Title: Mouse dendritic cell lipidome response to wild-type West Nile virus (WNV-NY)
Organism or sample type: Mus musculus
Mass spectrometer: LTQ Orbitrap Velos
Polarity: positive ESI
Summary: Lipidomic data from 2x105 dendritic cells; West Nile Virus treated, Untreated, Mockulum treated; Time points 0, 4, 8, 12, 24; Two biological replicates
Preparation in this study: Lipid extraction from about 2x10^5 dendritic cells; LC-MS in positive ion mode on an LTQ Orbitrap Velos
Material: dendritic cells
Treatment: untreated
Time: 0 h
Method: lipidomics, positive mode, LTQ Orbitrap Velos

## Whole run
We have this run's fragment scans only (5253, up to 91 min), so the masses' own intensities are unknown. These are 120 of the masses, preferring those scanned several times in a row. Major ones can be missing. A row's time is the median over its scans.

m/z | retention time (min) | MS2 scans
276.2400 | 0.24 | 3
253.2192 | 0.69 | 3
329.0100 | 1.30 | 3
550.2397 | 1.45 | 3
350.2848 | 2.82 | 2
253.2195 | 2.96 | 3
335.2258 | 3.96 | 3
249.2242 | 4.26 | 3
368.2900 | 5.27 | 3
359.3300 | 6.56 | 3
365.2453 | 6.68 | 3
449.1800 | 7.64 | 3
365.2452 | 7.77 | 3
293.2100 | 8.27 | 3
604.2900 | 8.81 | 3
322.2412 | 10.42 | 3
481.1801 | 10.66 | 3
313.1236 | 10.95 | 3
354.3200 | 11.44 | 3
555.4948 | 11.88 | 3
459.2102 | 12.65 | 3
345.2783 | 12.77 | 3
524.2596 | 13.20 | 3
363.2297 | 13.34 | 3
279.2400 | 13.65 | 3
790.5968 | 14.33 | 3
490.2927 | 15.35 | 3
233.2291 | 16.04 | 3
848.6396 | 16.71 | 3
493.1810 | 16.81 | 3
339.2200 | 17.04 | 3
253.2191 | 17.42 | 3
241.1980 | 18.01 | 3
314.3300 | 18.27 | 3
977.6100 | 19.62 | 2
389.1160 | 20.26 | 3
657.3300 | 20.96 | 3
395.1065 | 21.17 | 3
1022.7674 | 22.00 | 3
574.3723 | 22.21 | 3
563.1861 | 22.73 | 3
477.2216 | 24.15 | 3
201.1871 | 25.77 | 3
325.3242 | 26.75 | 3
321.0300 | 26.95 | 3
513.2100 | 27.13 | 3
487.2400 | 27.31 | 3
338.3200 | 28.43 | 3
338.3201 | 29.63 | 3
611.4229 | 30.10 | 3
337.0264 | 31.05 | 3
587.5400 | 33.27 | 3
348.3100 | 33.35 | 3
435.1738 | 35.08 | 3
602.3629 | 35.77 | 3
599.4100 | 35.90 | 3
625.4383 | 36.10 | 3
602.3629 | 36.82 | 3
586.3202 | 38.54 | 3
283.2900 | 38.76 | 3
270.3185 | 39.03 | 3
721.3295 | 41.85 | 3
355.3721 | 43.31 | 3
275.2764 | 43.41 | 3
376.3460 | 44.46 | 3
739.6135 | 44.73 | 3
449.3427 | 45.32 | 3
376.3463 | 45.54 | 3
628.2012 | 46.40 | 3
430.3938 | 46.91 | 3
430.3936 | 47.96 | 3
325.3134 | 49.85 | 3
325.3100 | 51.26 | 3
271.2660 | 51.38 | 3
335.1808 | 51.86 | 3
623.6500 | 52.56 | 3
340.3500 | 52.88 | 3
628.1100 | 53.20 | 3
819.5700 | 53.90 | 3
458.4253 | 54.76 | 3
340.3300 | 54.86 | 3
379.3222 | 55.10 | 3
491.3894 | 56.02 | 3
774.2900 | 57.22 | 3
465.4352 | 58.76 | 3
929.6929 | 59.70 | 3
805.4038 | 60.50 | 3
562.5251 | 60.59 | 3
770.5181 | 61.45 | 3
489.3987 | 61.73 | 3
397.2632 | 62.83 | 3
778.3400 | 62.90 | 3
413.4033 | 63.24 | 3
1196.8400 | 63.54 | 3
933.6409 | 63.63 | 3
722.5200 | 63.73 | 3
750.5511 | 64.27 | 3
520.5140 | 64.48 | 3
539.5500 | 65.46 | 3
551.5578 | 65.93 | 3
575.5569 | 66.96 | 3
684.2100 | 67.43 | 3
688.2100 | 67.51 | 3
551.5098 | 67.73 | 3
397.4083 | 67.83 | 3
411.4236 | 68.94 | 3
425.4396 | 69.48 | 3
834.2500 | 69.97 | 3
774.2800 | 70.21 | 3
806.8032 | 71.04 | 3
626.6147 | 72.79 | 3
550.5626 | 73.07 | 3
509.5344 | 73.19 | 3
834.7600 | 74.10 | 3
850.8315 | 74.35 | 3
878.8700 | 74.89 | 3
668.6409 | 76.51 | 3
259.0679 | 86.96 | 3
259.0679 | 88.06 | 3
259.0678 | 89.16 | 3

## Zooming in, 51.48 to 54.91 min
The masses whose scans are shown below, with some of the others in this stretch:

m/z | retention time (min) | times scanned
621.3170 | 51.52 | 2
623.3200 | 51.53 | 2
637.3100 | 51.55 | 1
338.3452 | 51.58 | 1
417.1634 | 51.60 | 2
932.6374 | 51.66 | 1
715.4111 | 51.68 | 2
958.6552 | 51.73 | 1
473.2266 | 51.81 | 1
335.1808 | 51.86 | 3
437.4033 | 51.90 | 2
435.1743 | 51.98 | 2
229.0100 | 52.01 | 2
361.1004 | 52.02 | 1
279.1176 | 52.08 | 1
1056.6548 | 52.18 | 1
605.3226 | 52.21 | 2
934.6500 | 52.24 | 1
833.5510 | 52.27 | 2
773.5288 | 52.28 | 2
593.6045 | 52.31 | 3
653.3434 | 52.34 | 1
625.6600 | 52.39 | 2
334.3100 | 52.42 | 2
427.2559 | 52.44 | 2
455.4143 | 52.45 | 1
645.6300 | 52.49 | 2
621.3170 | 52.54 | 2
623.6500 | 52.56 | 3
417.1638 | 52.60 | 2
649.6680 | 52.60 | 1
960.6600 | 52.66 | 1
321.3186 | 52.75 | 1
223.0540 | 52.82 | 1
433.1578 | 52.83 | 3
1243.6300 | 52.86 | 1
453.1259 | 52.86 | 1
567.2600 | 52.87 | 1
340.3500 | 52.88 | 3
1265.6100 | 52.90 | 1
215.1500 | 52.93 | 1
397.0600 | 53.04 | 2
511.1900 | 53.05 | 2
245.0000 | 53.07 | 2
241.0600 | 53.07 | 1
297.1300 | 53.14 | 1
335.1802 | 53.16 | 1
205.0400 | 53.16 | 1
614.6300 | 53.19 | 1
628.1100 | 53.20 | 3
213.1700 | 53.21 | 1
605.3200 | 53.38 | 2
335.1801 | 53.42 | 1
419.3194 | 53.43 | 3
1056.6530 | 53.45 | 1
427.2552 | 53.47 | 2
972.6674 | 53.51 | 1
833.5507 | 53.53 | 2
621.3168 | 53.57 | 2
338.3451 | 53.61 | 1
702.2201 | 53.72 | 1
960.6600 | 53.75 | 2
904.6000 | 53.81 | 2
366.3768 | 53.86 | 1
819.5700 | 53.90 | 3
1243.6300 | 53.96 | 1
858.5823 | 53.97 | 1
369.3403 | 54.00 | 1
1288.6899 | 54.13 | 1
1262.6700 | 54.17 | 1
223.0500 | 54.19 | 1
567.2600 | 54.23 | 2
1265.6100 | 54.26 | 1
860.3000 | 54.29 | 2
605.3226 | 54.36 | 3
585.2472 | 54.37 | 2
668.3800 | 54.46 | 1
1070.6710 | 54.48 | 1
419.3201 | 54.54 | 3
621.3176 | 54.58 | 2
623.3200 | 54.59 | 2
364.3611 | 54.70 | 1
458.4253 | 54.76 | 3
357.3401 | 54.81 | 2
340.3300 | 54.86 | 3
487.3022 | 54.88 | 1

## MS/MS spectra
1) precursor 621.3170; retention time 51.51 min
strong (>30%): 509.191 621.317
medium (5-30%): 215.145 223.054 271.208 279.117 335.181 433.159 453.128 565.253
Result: C33H51O7P2+; most likely C33H50O7P2 as [M+H]+. No structure assigned. Likely class: Benzene and substituted derivatives.
Annotated peaks: 215.145 C15H19O+; 223.054 C11H12O3P+; 271.208 C19H27O+; 433.159 C19H31O7P2+; 453.128 C21H27O7P2+; 509.191 C25H35O7P2+; 565.253 C29H43O7P2+ (C4H8 lost); 621.317 C33H51O7P2+ precursor

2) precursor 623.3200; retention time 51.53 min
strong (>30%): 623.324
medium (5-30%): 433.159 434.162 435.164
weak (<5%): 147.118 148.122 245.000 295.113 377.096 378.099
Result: Best ion formula, uncertain: C33H51O7P2+. What was isolated is the M+2 isotope of that ion.

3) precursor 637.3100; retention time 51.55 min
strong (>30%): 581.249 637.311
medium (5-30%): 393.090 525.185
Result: Mass differences fit C4H8 to 581.249. Candidate ion formulas, none certain: C29H49O15+ 0.35. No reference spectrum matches.

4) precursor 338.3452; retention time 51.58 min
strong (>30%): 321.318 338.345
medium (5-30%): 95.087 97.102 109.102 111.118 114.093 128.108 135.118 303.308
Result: C22H44NO+; most likely C22H43NO as [M+H]+. No structure assigned. Likely class: Fatty Acyls.
Annotated peaks: 95.087 C7H11+; 97.102 C7H13+; 109.102 C8H13+; 111.118 C8H15+; 114.093 C6H12NO+; 128.108 C7H14NO+; 135.118 C10H15+; 303.308 C22H39+ (H2O + NH3 lost); 321.318 C22H41O+ (NH3 lost); 338.345 C22H44NO+ precursor

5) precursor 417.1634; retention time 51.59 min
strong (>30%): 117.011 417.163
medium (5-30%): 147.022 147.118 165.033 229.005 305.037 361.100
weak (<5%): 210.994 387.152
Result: [M+H]+ of C19H30O6P2; a weak lead is CC(C)(C)c1ccc(OP2OCC3(COP(O)OC3)CO2)c(C(C)(C)C)c1 or something close to it.
Annotated peaks: 147.022 C5H8O3P+; 147.118 C11H15+; 210.994 C5H9O5P2+; 229.005 C5H11O6P2+; 305.037 C11H15O6P2+; 361.100 C15H23O6P2+ (C4H8 lost); 387.152 C18H29O5P2+ (CH2O lost); 417.163 C19H31O6P2+ precursor
Ranked candidates for C19H30O6P2 [M+H]+: CC(C)(C)c1ccc(OP2OCC3(COP(O)OC3)CO2)c(C(C)(C)C)c1 35%; CC(C)(C)c1cccc(C(C)(C)C)c1OP1OCC2(COP(O)OC2)CO1 (in silico) 3%; other 62%

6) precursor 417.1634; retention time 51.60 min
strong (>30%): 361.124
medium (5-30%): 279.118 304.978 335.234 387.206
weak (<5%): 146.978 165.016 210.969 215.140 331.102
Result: Ion formula C19H31O6P2+; adduct and structure open. A better scan would help confirm this. Some main peaks are unassigned, so the spectrum may be mixed.

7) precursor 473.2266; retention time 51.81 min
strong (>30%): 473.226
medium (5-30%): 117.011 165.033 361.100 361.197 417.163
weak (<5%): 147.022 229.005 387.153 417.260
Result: Mass differences fit C4H8 to 417.163. No confident formula. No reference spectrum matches.

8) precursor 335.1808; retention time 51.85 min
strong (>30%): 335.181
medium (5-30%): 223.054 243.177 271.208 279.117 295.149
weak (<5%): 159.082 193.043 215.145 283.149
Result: Mass differences fit C4H8 to 279.117. Candidate ion formulas, none certain: C20H28ClO2+ 0.09. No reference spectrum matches.

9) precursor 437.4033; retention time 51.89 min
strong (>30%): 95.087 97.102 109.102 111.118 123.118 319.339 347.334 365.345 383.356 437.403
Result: Best ion formula, uncertain: C28H53O3+.
Annotated peaks: 95.087 C7H11+; 97.102 C7H13+; 109.102 C8H13+; 111.118 C8H15+; 123.118 C9H15+; 319.339 C23H43+; 347.334 C24H43O+ (C4H10O2 lost); 365.345 C24H45O2+ (C4H8O lost); 383.356 C24H47O3+ (C4H6 lost); 437.403 C28H53O3+ precursor

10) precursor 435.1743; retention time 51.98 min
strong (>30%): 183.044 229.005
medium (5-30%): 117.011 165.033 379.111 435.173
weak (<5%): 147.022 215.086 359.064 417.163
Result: C19H33O7P2+; most likely C19H32O7P2 as [M+H]+. No structure assigned.
Annotated peaks: 165.033 C5H10O4P+; 229.005 C5H11O6P2+; 379.111 C15H25O7P2+ (C4H8 lost); 435.173 C19H33O7P2+ precursor
Ranked candidates for C19H32O7P2 [M+H]+: CC(C)(C)c1ccc(OP2OCC(CO)(COP(O)O)CO2)c(C(C)(C)C)c1 (in silico) 18%; other 82%

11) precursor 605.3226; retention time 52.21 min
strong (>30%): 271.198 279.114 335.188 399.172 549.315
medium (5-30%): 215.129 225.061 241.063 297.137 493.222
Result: Ion formula C33H51O6P2+; adduct and structure open. A better scan would help confirm this.

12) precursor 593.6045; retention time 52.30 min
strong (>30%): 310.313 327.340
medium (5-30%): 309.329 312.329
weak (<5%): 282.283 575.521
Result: Likely CCCCCCCCCCCCCCCCCC(=O)NCCNC(=O)CCCCCCCCCCCCCCCCC or a close isomer (C38H76N2O2, [M+H]+). Likely class: Fatty Acyls.
Annotated peaks: 309.329 C20H41N2+; 310.313 C20H40NO+; 312.329 C20H42NO+; 327.340 C20H43N2O+

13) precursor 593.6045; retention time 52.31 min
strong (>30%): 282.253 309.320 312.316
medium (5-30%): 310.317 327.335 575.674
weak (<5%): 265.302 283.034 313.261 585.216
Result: Ion formula C38H77N2O2+; adduct and structure open. Likely class: Fatty Acyls. A better scan would help confirm this.
Annotated peaks: 309.320 C21H41O+

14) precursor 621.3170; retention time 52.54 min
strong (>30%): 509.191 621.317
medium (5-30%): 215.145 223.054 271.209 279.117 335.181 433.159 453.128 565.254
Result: C33H51O7P2+; most likely C33H50O7P2 as [M+H]+. No structure assigned. Likely class: Benzene and substituted derivatives.
Annotated peaks: 215.145 C15H19O+; 223.054 C11H12O3P+; 271.209 C19H27O+; 433.159 C19H31O7P2+; 453.128 C21H27O7P2+; 509.191 C25H35O7P2+; 565.254 C29H43O7P2+ (C4H8 lost); 621.317 C33H51O7P2+ precursor

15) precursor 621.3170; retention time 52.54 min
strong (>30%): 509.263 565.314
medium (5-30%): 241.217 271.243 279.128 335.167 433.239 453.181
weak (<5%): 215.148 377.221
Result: Ion formula C33H51O7P2+; adduct and structure open. A better scan would help confirm this.

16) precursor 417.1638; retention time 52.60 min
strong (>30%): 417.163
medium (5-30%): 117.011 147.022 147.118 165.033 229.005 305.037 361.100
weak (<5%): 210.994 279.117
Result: [M+H]+ of C19H30O6P2; a weak lead is CC(C)(C)c1ccc(OP2OCC3(COP(O)OC3)CO2)c(C(C)(C)C)c1 or something close to it.
Annotated peaks: 147.022 C5H8O3P+; 147.118 C11H15+; 210.994 C5H9O5P2+; 229.005 C5H11O6P2+; 305.037 C11H15O6P2+; 361.100 C15H23O6P2+ (C4H8 lost); 417.163 C19H31O6P2+ precursor
Ranked candidates for C19H30O6P2 [M+H]+: CC(C)(C)c1ccc(OP2OCC3(COP(O)OC3)CO2)c(C(C)(C)C)c1 35%; CC(C)(C)c1cccc(C(C)(C)C)c1OP1OCC2(COP(O)OC2)CO1 (in silico) 3%; other 62%

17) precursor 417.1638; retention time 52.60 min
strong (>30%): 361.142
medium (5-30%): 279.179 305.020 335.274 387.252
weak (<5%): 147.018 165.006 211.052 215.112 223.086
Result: Ion formula C19H31O6P2+; adduct and structure open. A better scan would help confirm this. Some main peaks are unassigned, so the spectrum may be mixed.

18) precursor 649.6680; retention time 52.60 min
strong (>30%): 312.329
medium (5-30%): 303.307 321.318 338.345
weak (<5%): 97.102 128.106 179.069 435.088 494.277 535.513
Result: Best ion formula, uncertain: C42H85N2O2+.
Annotated peaks: 303.307 C22H39+; 312.329 C20H42NO+; 321.318 C22H41O+; 338.345 C22H44NO+

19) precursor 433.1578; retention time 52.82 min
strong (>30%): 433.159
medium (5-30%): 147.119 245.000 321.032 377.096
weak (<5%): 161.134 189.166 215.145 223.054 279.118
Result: Mass differences fit C4H8 to 377.096. Small ions: 161.134 C12H17+, 147.119 C11H15+. No confident formula. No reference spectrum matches.

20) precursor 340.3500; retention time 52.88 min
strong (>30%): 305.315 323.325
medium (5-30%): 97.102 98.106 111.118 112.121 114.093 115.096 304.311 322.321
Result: Mass differences fit NH3 to 323.325, H2O + NH3 to 305.315. Small ions: 111.118 C8H15+, 97.102 C7H13+. No confident formula. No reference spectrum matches.

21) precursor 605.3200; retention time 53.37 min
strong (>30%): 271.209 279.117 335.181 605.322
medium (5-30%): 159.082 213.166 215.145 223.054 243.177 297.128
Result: C33H50O6P2, seen as [M+H]+. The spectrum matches Bis (2,4-di-tert-butylphenyl) pentaerythritol diphosphite, CC(C)(C)c1ccc(OP2OCC3(CO2)COP(Oc2ccc(C(C)(C)C)cc2C(C)(C)C)OC3)c(C(C)(C)C)c1 (MSI level 2). Regioisomers cannot be ruled out by MS2.
Annotated peaks: 159.082 C11H11O+; 213.166 C16H21+; 215.145 C15H19O+; 223.054 C11H12O3P+; 243.177 C17H23O+; 271.209 C19H27O+; 605.322 C33H51O6P2+ precursor

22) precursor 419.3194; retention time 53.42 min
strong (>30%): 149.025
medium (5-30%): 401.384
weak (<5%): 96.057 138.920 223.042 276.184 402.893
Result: C26H43O4+; most likely C26H42O4 as [M+H]+. No structure assigned. Likely class: Benzene and substituted derivatives.
Annotated peaks: 149.025 C8H5O3+
Ranked candidates for C26H42O4 [M+H]+: Diisononyl phthalate, CC(C)CCCCCCOC(=O)c1ccccc1C(=O)OCCCCCCC(C)C 18%; other 82%

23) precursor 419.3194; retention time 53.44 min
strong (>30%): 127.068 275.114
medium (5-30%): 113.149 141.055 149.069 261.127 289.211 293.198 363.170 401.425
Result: Best ion formula, uncertain: C26H43O4+. A better scan would help confirm this. Some main peaks are unassigned, so the spectrum may be mixed.

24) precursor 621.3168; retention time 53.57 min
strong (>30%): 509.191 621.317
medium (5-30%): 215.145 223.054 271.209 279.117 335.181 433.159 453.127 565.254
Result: C33H51O7P2+; most likely C33H50O7P2 as [M+H]+. No structure assigned. Likely class: Benzene and substituted derivatives.
Annotated peaks: 215.145 C15H19O+; 223.054 C11H12O3P+; 271.209 C19H27O+; 433.159 C19H31O7P2+; 453.127 C21H27O7P2+; 509.191 C25H35O7P2+; 565.254 C29H43O7P2+ (C4H8 lost); 621.317 C33H51O7P2+ precursor

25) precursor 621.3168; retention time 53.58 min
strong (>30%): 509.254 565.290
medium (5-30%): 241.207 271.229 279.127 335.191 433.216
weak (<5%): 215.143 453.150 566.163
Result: C33H51O7P2+; most likely C33H50O7P2 as [M+H]+. No structure assigned. Likely class: Benzene and substituted derivatives. A better scan would help confirm this.
Annotated peaks: 271.229 C16H31O3+; 565.290 C30H47O6P2+ (C3H4O lost)
Ranked candidates for C33H50O7P2 [M+H]+: CC(C)(C)c1ccc(OP2OCC3(CO2)COP(=O)(Oc2ccc(C(C)(C)C)cc2C(C)(C)C)OC3)c(C(C)(C)C)c1 29%; CC(C)(C)c1ccc(OP2(=O)OCC3(CO2)COP(=O)(c2ccc(C(C)(C)C)cc2C(C)(C)C)OC3)c(C(C)(C)C)c1 (in silico) 3%; other 68%

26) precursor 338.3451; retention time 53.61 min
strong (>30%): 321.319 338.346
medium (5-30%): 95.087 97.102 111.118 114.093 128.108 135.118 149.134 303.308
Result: C22H44NO+; most likely C22H43NO as [M+H]+. No structure assigned. Likely class: Fatty Acyls.
Annotated peaks: 95.087 C7H11+; 97.102 C7H13+; 111.118 C8H15+; 114.093 C6H12NO+; 128.108 C7H14NO+; 135.118 C10H15+; 149.134 C11H17+; 303.308 C22H39+ (H2O + NH3 lost); 321.319 C22H41O+ (NH3 lost); 338.346 C22H44NO+ precursor

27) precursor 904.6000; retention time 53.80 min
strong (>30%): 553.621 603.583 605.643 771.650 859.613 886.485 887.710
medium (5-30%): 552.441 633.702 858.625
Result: Best ion formula, uncertain: C47H87NO13P+.

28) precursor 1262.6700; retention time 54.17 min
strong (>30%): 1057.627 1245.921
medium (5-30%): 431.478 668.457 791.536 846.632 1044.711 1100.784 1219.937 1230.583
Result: Best ion formula, uncertain: C62H101O26+. What was isolated is the M+1 isotope of that ion.

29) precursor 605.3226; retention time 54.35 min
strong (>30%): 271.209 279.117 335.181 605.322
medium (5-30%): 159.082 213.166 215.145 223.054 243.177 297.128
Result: Bis (2,4-di-tert-butylphenyl) pentaerythritol diphosphite, CC(C)(C)c1ccc(OP2OCC3(CO2)COP(Oc2ccc(C(C)(C)C)cc2C(C)(C)C)OC3)c(C(C)(C)C)c1 or a close isomer (C33H50O6P2, [M+H]+). Likely class: Benzene and substituted derivatives.
Annotated peaks: 159.082 C11H11O+; 213.166 C16H21+; 215.145 C15H19O+; 223.054 C11H12O3P+; 243.177 C17H23O+; 271.209 C19H27O+; 605.322 C33H51O6P2+ precursor
Ranked candidates for C33H50O6P2 [M+H]+: Bis (2,4-di-tert-butylphenyl) pentaerythritol diphosphite, CC(C)(C)c1ccc(OP2OCC3(CO2)COP(Oc2ccc(C(C)(C)C)cc2C(C)(C)C)OC3)c(C(C)(C)C)c1 41%; other 59%

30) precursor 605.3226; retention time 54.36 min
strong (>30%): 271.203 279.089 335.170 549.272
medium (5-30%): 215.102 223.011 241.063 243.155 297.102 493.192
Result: Ion formula C33H51O6P2+; adduct and structure open. A better scan would help confirm this.

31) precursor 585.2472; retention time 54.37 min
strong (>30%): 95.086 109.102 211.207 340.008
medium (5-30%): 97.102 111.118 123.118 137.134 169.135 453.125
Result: Small ions: 137.134 C10H17+, 111.118 C8H15+, 109.102 C8H13+, 97.102 C7H13+, 95.086 C7H11+. No confident formula. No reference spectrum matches.

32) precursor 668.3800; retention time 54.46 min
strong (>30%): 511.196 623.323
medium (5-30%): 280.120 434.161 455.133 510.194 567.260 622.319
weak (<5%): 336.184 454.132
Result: Mass differences fit C2H7N to 623.323. Candidate ion formulas, none certain: C31H59NO12P+ 0.21. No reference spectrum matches.

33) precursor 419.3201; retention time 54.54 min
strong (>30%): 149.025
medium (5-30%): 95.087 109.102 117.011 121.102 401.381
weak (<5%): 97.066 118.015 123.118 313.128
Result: C26H43O4+; most likely C26H42O4 as [M+H]+. No structure assigned. Likely class: Benzene and substituted derivatives.
Annotated peaks: 95.087 C7H11+; 97.066 C6H9O+; 109.102 C8H13+; 121.102 C9H13+; 149.025 C8H5O3+

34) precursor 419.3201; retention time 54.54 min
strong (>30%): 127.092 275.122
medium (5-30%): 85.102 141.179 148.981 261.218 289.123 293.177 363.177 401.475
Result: Ion formula C26H43O4+; adduct and structure open. A better scan would help confirm this. Some main peaks are unassigned, so the spectrum may be mixed.

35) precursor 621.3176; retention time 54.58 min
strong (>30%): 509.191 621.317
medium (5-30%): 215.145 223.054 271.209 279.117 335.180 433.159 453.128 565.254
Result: C33H51O7P2+; most likely C33H50O7P2 as [M+H]+. No structure assigned. Likely class: Benzene and substituted derivatives.
Annotated peaks: 215.145 C15H19O+; 223.054 C11H12O3P+; 271.209 C19H27O+; 433.159 C19H31O7P2+; 453.128 C21H27O7P2+; 509.191 C25H35O7P2+; 565.254 C29H43O7P2+ (C4H8 lost); 621.317 C33H51O7P2+ precursor

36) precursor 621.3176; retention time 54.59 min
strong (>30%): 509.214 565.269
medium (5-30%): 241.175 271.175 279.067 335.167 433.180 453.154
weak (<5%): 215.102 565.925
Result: Ion formula C33H51O7P2+; adduct and structure open. A better scan would help confirm this. Some main peaks are unassigned, so the spectrum may be mixed.

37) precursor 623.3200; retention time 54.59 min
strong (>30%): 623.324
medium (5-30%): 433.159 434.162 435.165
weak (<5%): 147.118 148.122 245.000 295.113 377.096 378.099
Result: Best ion formula, uncertain: C33H51O7P2+. What was isolated is the M+2 isotope of that ion.

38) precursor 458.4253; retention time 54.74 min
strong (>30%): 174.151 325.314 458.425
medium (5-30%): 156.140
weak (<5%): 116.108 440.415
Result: C27H56NO4+; most likely C27H55NO4 as [M+H]+. No structure assigned. Likely class: Fatty Acyls.
Annotated peaks: 156.140 C9H18NO+; 174.151 C9H20NO2+; 325.314 C21H41O2+; 440.415 C27H54NO3+ (H2O lost); 458.425 C27H56NO4+ precursor
Ranked candidates for C27H55NO4 [M+H]+: CCCCCCCCCCCCCCCCCC(=O)OC(C)CN(CC(C)O)CC(C)O (in silico) 10%; other 90%

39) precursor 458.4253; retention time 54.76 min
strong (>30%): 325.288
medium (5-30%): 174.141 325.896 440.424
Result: Ion formula C27H56NO4+; adduct and structure open. A better scan would help confirm this. Some main peaks are unassigned, so the spectrum may be mixed.

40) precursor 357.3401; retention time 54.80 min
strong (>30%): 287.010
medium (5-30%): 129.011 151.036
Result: Best ion formula, uncertain: C22H45O3+. Another ion of the same compound would help confirm this.

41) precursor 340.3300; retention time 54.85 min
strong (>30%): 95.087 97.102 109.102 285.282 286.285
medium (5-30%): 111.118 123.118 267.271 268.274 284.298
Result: Small ions: 123.118 C9H15+, 111.118 C8H15+, 109.102 C8H13+, 97.102 C7H13+, 95.087 C7H11+. No confident formula. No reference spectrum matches.

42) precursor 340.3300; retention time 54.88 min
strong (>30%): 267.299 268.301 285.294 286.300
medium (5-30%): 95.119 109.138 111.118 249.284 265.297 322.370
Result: Mass differences fit C2H5NO2 to 265.297. Small ions: 111.118 C8H15+. No confident formula. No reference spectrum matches.

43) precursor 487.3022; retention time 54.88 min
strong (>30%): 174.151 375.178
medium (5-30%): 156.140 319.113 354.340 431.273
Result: C29H44O4P+; most likely C29H43O4P as [M+H]+. No structure assigned. A better scan would help confirm this.
Annotated peaks: 319.113 C17H20O4P+; 375.178 C21H28O4P+; 431.273 C26H40O3P+ (C3H4O lost)
Ranked candidates for C29H43O4P [M+H]+: CC(C)(C)c1cc2c(c(C(C)(C)C)c1)OP(=O)(O)Oc1c(cc(C(C)(C)C)cc1C(C)(C)C)C2 43%; CC(C)(C)c1ccc2c(C(C)(C)C)c1Cc1c(C(C)(C)C)ccc(c1C(C)(C)C)OP(=O)(O)O2 3%; COP1(=O)Oc2c(cc(C(C)(C)C)cc2C(C)(C)C)-c2cc(C(C)(C)C)cc(C(C)(C)C)c2O1 3%; CC(C)(C)c1cc2c(c(C(C)(C)C)c1)Cc1c(cc(C(C)(C)C)cc1C(C)(C)C)OP(=O)(O)O2 3%; other 48%

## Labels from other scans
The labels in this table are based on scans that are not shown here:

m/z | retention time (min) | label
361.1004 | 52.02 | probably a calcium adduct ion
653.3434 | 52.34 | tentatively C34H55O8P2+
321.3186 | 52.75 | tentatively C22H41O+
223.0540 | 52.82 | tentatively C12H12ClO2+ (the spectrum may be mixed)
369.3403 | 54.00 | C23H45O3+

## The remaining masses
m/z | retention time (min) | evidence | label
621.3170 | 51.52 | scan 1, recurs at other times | probably C33H50O7P2 [M+H]+ (perhaps background, or a peak's tail)
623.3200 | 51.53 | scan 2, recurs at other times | perhaps an isotope peak of C33H51O7P2+ (perhaps background, or a peak's tail)
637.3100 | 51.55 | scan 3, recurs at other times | unknown (perhaps background, or a peak's tail)
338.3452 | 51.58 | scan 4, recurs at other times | probably C22H43NO [M+H]+ (perhaps background, or a peak's tail)
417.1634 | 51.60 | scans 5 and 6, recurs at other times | tentatively CC(C)(C)c1ccc(OP2OCC3(COP(O)OC3)CO2)c(C(C)(C)C)c1 or an isomer, C19H30O6P2 [M+H]+, usually a lab contaminant (perhaps background, or a peak's tail)
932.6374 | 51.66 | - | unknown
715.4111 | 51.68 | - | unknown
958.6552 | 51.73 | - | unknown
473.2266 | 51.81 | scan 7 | unknown
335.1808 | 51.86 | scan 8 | unknown
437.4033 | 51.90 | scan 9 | tentatively C28H53O3+
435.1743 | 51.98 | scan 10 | probably C19H32O7P2 [M+H]+
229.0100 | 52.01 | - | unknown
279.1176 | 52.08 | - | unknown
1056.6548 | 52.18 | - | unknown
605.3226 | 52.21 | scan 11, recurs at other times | probably C33H51O6P2+ (perhaps background, or a peak's tail)
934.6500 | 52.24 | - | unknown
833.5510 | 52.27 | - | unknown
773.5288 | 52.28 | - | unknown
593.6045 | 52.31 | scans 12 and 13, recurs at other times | likely CCCCCCCCCCCCCCCCCC(=O)NCCNC(=O)CCCCCCCCCCCCCCCCC or an isomer, C38H76N2O2 [M+H]+, usually a lab contaminant (perhaps background, or a peak's tail)
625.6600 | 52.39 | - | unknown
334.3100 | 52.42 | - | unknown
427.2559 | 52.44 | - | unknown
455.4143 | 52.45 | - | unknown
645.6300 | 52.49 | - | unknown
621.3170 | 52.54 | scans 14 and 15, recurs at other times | probably C33H50O7P2 [M+H]+ (perhaps background, or a peak's tail)
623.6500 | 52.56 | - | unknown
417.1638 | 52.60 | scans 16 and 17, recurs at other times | tentatively CC(C)(C)c1ccc(OP2OCC3(COP(O)OC3)CO2)c(C(C)(C)C)c1 or an isomer, C19H30O6P2 [M+H]+, usually a lab contaminant (perhaps background, or a peak's tail)
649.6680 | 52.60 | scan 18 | tentatively C42H85N2O2+
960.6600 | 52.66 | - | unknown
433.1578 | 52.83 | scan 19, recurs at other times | unknown (perhaps background, or a peak's tail)
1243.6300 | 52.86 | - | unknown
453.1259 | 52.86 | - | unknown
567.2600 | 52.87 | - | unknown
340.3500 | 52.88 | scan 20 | unknown
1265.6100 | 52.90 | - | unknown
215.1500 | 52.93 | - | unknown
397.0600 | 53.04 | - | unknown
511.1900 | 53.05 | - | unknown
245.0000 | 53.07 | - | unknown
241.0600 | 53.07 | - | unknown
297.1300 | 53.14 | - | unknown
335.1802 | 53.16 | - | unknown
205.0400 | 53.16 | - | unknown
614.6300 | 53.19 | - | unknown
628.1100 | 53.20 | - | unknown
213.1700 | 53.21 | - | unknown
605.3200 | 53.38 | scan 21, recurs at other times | putatively Bis (2,4-di-tert-butylphenyl) pentaerythritol diphosphite, C33H50O6P2 [M+H]+, usually a lab contaminant (perhaps background, or a peak's tail)
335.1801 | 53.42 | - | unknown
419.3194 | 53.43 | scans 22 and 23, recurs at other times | probably C26H42O4 [M+H]+ (perhaps background, or a peak's tail)
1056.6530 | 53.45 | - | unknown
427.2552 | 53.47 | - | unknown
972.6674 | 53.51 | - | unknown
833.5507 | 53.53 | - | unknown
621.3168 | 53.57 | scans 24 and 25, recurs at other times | probably C33H50O7P2 [M+H]+ (perhaps background, or a peak's tail)
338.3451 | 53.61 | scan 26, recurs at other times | probably C22H43NO [M+H]+ (perhaps background, or a peak's tail)
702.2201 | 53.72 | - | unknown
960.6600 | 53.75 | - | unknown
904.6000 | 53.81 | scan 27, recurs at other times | tentatively C47H87NO13P+ (perhaps background, or a peak's tail)
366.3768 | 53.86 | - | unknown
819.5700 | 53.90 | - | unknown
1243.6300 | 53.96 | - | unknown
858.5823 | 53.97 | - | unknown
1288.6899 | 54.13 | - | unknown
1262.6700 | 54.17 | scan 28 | perhaps an isotope peak of C62H101O26+
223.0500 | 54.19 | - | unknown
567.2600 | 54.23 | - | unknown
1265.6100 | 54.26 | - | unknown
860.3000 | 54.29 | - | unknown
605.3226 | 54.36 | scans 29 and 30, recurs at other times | Bis (2,4-di-tert-butylphenyl) pentaerythritol diphosphite or an isomer, C33H50O6P2 [M+H]+, usually a lab contaminant (perhaps background, or a peak's tail)
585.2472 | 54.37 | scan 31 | unknown
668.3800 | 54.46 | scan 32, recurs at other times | unknown (perhaps background, or a peak's tail)
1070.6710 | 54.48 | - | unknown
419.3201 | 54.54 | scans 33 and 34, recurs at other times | probably C26H42O4 [M+H]+ (perhaps background, or a peak's tail)
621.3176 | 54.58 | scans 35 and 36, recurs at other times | probably C33H50O7P2 [M+H]+ (perhaps background, or a peak's tail)
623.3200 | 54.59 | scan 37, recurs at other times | perhaps an isotope peak of C33H51O7P2+ (perhaps background, or a peak's tail)
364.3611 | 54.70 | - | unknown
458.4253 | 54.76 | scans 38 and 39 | probably C27H55NO4 [M+H]+
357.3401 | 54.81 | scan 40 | tentatively C22H45O3+
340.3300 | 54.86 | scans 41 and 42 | unknown
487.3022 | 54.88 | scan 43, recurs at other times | probably C29H43O4P [M+H]+ (perhaps background, or a peak's tail)